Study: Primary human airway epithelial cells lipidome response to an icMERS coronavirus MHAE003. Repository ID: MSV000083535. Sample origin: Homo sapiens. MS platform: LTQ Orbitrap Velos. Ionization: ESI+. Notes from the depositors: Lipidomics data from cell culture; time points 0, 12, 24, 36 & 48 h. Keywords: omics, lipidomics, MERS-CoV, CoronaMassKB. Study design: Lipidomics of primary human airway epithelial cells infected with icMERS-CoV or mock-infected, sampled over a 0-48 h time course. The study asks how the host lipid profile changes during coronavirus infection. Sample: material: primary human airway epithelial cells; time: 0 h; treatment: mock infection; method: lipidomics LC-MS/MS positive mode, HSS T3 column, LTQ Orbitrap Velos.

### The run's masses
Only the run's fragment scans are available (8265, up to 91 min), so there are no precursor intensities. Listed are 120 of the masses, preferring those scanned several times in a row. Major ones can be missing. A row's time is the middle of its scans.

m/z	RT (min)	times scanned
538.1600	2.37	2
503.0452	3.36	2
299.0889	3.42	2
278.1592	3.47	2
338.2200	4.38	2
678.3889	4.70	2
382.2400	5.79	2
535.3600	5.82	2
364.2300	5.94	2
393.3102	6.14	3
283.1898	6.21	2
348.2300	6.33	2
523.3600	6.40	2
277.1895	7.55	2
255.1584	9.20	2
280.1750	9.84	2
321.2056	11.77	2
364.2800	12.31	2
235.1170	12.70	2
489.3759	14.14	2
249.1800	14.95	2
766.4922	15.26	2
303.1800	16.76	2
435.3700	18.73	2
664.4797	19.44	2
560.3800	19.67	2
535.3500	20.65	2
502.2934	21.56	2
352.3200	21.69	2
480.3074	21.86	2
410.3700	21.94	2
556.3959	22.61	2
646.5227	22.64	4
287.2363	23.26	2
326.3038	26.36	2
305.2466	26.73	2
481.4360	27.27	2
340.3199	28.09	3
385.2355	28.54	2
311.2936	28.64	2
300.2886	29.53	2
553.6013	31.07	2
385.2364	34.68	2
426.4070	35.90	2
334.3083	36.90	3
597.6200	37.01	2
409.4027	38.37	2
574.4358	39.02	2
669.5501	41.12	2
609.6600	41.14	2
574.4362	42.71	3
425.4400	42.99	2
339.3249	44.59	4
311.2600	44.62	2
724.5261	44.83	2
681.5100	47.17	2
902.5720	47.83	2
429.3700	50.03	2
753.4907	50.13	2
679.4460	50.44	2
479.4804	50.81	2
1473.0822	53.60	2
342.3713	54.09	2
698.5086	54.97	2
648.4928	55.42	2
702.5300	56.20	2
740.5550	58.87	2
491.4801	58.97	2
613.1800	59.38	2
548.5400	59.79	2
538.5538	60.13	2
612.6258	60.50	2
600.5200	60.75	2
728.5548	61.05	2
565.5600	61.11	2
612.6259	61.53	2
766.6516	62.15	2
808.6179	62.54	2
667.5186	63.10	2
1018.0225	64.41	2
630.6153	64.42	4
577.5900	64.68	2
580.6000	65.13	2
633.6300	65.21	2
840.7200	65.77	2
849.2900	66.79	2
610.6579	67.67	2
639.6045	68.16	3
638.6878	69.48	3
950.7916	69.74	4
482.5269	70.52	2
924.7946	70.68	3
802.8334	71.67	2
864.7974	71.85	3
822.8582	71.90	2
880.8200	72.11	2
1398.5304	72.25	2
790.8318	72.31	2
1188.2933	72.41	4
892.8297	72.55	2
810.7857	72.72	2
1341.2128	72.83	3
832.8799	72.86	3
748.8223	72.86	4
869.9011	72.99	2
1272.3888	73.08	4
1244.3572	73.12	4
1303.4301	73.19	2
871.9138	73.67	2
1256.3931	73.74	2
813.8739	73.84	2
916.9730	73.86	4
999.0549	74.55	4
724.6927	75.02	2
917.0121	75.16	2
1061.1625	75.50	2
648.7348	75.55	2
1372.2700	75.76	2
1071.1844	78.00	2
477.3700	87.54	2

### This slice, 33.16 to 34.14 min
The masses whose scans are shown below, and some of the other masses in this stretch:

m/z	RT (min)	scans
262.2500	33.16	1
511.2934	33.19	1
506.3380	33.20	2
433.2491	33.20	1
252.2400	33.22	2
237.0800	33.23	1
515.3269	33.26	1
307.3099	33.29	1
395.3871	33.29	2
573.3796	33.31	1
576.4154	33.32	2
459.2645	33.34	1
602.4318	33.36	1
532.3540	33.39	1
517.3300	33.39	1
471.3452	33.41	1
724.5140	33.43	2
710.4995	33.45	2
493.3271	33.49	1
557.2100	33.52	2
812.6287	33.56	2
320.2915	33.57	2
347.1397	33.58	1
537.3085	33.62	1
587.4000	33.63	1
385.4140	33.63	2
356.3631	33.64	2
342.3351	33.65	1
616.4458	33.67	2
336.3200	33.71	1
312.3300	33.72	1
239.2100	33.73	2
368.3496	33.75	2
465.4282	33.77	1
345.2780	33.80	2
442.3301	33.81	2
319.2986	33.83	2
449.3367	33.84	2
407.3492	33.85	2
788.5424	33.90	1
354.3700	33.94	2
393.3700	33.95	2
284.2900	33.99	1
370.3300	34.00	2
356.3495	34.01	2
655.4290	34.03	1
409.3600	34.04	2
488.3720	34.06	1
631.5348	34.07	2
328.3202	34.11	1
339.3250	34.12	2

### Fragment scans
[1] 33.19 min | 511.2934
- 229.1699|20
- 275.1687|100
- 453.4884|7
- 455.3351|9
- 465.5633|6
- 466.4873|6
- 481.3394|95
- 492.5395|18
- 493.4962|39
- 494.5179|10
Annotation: Ion formula probably C29H45NaO4P+. Another ion of the same compound would help confirm this.

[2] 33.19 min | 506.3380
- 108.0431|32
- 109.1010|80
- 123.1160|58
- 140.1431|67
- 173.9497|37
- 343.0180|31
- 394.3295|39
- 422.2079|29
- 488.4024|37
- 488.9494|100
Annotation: Low-mass fragments fit 140.1431 C9H18N+, 123.1160 C9H15+, 109.1010 C8H13+. No confident formula. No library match.

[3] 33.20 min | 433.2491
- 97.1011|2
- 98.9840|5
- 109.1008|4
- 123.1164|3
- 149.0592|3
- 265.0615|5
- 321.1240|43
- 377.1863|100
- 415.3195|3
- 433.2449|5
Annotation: Mass differences fit C4H8 to 377.1863. C25H38O4P+; most likely C25H37O4P as [M+H]+. No structure assigned. Confidence 0.85.

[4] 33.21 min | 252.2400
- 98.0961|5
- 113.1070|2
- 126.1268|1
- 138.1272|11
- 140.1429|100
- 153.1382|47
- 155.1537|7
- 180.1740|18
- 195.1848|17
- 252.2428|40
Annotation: C15H30N3+; most likely C15H29N3 as [M+H]+. No structure assigned. Confidence 0.76.

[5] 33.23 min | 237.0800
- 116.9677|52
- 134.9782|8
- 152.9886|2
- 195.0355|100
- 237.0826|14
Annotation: Likely inorganic or metal-containing ion. Confidence 0.93.

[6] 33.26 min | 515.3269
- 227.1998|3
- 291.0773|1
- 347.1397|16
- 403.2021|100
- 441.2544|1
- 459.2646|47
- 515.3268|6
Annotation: Mass differences fit C4H8 to 459.2646. C31H48O4P+; most likely C31H47O4P as [M+H]+. No structure assigned. Confidence 0.85.

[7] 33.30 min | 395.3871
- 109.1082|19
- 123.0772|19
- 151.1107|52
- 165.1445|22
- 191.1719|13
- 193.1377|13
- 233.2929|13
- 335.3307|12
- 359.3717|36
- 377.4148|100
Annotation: Composition C26H51O2+; not identified further. This scan alone may not settle the call. Much of the strong signal is not assigned to this ion.

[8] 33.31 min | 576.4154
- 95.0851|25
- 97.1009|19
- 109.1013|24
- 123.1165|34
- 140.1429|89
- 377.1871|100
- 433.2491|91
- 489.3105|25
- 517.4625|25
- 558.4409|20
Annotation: Low-mass fragments fit 140.1429 C9H18N+, 123.1165 C9H15+, 109.1013 C8H13+, 97.1009 C7H13+, 95.0851 C7H11+. Formula candidates: C34H59NO4P+, score 0.14. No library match.

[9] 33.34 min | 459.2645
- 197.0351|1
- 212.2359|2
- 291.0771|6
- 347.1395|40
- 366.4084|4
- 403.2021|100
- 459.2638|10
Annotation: Mass differences fit C4H8 to 403.2021. Ion formula probably C27H40O4P+. Confidence 0.54.

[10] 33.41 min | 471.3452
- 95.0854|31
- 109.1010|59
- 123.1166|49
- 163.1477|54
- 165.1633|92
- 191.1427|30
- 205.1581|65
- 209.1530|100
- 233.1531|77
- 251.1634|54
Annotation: Assigned product ions: 233.1531 C15H21O2+, 209.1530 C13H21O2+, 205.1581 C14H21O+, 165.1633 C12H21+. C30H47O4+; most likely C30H46O4 as [M+H]+. No structure assigned. Confidence 0.81.

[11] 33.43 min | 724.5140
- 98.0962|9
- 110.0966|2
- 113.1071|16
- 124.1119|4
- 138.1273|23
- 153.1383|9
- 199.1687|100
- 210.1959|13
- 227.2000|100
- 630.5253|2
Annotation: Low-mass fragments fit 153.1383 C9H17N2+, 138.1273 C9H16N+, 113.1071 C6H13N2+, 98.0962 C6H12N+. No confident formula. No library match.

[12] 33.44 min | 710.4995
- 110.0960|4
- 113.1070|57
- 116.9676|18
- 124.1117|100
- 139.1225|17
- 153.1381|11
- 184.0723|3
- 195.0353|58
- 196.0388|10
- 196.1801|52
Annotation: Low-mass fragments fit 153.1381 C9H17N2+, 139.1225 C8H15N2+, 124.1117 C8H14N+, 113.1070 C6H13N2+. No confident formula. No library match.

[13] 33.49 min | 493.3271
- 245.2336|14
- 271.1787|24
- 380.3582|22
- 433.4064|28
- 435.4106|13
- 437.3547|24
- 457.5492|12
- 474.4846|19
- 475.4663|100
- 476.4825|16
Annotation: Comes out with scan 10, and together they fit one molecule, C30H46O4, as [M+H]+ there and [M+Na]+ here. The ion is then C30H46NaO4+.

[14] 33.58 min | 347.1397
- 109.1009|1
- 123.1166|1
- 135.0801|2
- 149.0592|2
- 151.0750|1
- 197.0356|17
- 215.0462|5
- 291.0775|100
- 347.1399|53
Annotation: Mass differences fit C4H8 to 291.0775. Formula candidates: C19H24O4P+, score 0.58; C20H24ClO3+, score 0.22. If right, neutral C19H23O4P, [M+H]+. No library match.

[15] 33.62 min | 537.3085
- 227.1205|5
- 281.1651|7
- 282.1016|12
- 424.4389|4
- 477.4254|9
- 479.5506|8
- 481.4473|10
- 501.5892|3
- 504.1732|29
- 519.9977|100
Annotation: Likely siloxane background ion. This scan alone may not settle the call. Confidence 0.91.

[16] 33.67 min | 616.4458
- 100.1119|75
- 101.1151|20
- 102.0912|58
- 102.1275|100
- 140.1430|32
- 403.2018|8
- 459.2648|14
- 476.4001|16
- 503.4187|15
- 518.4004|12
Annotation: Low-mass fragments fit 140.1430 C9H18N+, 102.1275 C6H16N+, 100.1119 C6H14N+. Formula candidates: C37H63NO4P+, score 0.14. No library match.

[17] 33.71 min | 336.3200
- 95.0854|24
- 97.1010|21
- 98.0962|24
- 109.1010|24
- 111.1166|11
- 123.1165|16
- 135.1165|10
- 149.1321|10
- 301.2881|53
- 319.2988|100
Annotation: Low-mass fragments fit 123.1165 C9H15+, 109.1010 C8H13+, 98.0962 C6H12N+, 97.1010 C7H13+, 95.0854 C7H11+. No confident formula. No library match.

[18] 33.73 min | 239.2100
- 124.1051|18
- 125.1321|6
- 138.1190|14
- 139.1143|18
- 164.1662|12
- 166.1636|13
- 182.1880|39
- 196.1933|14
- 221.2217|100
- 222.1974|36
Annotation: Composition C14H27N2O+; not identified further. This scan alone may not settle the call. Much of the strong signal is not assigned to this ion.

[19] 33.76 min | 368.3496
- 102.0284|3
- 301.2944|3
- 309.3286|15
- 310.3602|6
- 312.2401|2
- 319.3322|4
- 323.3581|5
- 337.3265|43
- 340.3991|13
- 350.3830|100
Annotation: Ion formula probably C23H46NO2+. Much of the strong signal is not assigned to this ion.

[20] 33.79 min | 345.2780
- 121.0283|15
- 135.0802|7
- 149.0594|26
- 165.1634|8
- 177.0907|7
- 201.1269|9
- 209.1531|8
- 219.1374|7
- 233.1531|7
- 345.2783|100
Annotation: Assigned ions: 209.1531 C13H21O2+, 201.1269 C14H17O+, 149.0594 C9H9O2+, 121.0283 C7H5O2+. Composition C23H37O2+; not identified further. Confidence 0.93.

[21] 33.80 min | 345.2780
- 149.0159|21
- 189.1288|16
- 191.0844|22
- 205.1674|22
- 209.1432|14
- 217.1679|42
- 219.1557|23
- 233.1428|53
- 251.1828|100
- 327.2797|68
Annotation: Composition C23H37O2+; not identified further. This scan alone may not settle the call. Much of the strong signal is not assigned to this ion.

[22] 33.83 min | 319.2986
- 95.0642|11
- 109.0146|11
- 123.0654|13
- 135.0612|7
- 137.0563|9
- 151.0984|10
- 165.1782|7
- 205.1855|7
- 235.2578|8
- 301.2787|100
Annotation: Composition C22H39O+; not identified further. This scan alone may not settle the call. Much of the strong signal is not assigned to this ion.

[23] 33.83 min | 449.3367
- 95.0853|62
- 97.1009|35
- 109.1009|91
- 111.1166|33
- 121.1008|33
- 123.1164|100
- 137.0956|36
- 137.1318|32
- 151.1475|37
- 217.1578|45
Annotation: Low-mass fragments fit 151.1475 C11H19+, 123.1164 C9H15+, 109.1009 C8H13+, 97.1009 C7H13+, 95.0853 C7H11+. Formula candidates: C26H45N2O4+, score 0.24. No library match.

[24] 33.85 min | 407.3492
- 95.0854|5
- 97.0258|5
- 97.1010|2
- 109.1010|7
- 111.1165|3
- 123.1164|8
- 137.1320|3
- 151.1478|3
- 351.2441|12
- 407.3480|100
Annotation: Ion formula probably C24H48NaO3+. Confidence 0.74.

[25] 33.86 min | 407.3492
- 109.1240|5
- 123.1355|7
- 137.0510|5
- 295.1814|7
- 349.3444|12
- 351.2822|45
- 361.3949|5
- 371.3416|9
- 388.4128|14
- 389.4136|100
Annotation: Ion formula probably C24H48NaO3+. This scan alone may not settle the call. Much of the strong signal is not assigned to this ion.

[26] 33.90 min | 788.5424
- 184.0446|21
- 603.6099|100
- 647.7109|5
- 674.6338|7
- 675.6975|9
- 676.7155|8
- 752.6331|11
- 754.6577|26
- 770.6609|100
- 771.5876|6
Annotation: Ion formula probably C42H79NO10P+. This scan alone may not settle the call.

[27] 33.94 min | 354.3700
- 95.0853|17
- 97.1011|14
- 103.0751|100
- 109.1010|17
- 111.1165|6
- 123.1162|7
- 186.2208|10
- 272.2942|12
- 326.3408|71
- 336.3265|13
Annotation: Mass differences fit C2H4 to 326.3408. Low-mass fragments fit 123.1162 C9H15+, 111.1165 C8H15+, 109.1010 C8H13+, 97.1011 C7H13+, 95.0853 C7H11+. No confident formula. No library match.

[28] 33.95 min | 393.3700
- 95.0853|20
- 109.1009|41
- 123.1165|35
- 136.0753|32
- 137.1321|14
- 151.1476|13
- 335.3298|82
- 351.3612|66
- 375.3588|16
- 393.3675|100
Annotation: Mass differences fit H2O to 375.3588, C2H2O to 351.3612. Low-mass fragments fit 151.1476 C11H19+, 137.1321 C10H17+, 123.1165 C9H15+, 109.1009 C8H13+, 95.0853 C7H11+. Formula candidates: C26H49O2+, score 0.81. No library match.

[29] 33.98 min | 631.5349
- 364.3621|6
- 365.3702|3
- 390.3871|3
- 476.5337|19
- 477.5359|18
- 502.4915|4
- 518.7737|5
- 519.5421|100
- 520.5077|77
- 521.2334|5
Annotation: Likely inorganic or metal-containing ion. This scan alone may not settle the call. Confidence 0.78.

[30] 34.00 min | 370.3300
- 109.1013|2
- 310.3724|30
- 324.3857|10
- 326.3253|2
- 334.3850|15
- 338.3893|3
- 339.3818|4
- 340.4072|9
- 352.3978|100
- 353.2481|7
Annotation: Ion formula probably C22H44NO3+. This scan alone may not settle the call. Much of the strong signal is not assigned to this ion.

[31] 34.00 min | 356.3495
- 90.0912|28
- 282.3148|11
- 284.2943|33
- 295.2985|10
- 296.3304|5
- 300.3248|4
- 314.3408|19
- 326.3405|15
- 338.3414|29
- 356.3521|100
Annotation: C22H46NO2+; most likely C22H45NO2 as [M+H]+. No structure assigned. Confidence 0.96.

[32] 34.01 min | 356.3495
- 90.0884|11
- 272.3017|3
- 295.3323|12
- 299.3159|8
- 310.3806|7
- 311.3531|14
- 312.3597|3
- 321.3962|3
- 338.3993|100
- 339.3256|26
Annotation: Ion formula probably C22H46NO2+. Much of the strong signal is not assigned to this ion.

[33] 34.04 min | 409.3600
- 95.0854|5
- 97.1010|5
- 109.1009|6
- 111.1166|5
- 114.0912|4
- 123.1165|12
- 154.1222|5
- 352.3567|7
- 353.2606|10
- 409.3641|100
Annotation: Low-mass fragments fit 123.1165 C9H15+, 111.1166 C8H15+, 109.1009 C8H13+, 97.1010 C7H13+, 95.0854 C7H11+. No confident formula. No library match.

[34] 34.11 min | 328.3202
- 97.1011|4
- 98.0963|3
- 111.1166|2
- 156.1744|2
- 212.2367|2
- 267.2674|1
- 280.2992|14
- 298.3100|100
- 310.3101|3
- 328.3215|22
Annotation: Peaks explained: 298.3100 C19H40NO+, 280.2992 C19H38N+, 97.1011 C7H13+. C20H42NO2+; most likely C20H41NO2 as [M+H]+. No structure assigned. Confidence 0.89.
Possible structures for C20H41NO2 [M+H]+ (probability): NAE 18:0, CCCCCCCCCCCCCCCCCC(=O)NCCO 0.24; N,N-Dimethylsphingosine, CCCCCCCCCCCCCC=CC(O)C(CO)N(C)C 0.03; other 0.73

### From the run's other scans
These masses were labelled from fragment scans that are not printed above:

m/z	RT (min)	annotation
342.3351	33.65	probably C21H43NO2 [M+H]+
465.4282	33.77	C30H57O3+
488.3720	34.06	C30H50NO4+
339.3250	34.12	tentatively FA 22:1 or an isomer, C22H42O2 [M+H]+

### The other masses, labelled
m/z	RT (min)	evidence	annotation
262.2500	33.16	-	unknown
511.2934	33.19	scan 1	tentatively C29H45NaO4P+
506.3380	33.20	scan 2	unknown
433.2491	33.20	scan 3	probably C25H37O4P [M+H]+
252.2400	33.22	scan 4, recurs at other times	probably C15H29N3 [M+H]+ (perhaps background, or a peak's tail)
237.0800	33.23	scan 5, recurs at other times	probably an inorganic or metal-containing ion (perhaps background, or a peak's tail)
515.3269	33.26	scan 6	probably C31H47O4P [M+H]+
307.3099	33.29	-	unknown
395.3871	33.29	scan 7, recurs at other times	probably C26H51O2+ (the spectrum may be mixed) (perhaps background, or a peak's tail)
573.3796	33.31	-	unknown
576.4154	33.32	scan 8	unknown
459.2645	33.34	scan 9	tentatively C27H40O4P+
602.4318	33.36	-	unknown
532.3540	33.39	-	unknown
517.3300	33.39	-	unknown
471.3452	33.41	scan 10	probably C30H46O4 [M+H]+
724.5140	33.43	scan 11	unknown
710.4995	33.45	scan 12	unknown
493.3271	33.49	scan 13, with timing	probably [M+Na]+ of the molecule that gives 471.3452 (C30H46O4)
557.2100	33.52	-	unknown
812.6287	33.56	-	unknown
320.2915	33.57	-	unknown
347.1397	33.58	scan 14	unknown
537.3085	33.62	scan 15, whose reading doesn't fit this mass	unknown
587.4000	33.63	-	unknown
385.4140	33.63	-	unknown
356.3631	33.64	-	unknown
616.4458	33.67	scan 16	unknown
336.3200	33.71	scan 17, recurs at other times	unknown (perhaps background, or a peak's tail)
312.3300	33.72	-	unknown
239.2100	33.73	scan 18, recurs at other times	probably C14H27N2O+ (the spectrum may be mixed) (perhaps background, or a peak's tail)
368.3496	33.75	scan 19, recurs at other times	tentatively C23H46NO2+ (the spectrum may be mixed) (perhaps background, or a peak's tail)
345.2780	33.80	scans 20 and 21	C23H37O2+
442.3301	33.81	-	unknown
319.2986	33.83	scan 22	probably C22H39O+ (the spectrum may be mixed)
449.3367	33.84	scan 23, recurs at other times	unknown (perhaps background, or a peak's tail)
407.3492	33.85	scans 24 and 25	tentatively C24H48NaO3+
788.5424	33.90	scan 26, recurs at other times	tentatively C42H79NO10P+ (perhaps background, or a peak's tail)
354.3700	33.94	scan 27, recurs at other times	unknown (perhaps background, or a peak's tail)
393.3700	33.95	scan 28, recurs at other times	unknown (perhaps background, or a peak's tail)
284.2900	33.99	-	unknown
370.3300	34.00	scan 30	tentatively C22H44NO3+ (the spectrum may be mixed)
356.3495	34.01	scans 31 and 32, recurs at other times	probably C22H45NO2 [M+H]+ (perhaps background, or a peak's tail)
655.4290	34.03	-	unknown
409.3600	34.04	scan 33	unknown
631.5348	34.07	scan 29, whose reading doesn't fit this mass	unknown
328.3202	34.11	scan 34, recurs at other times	probably C20H41NO2 [M+H]+ (perhaps background, or a peak's tail)

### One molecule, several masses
- At 33.41 min, 2 masses probably come from one molecule, C30H46O4: 471.3452 [M+H]+ and 493.3271 [M+Na]+.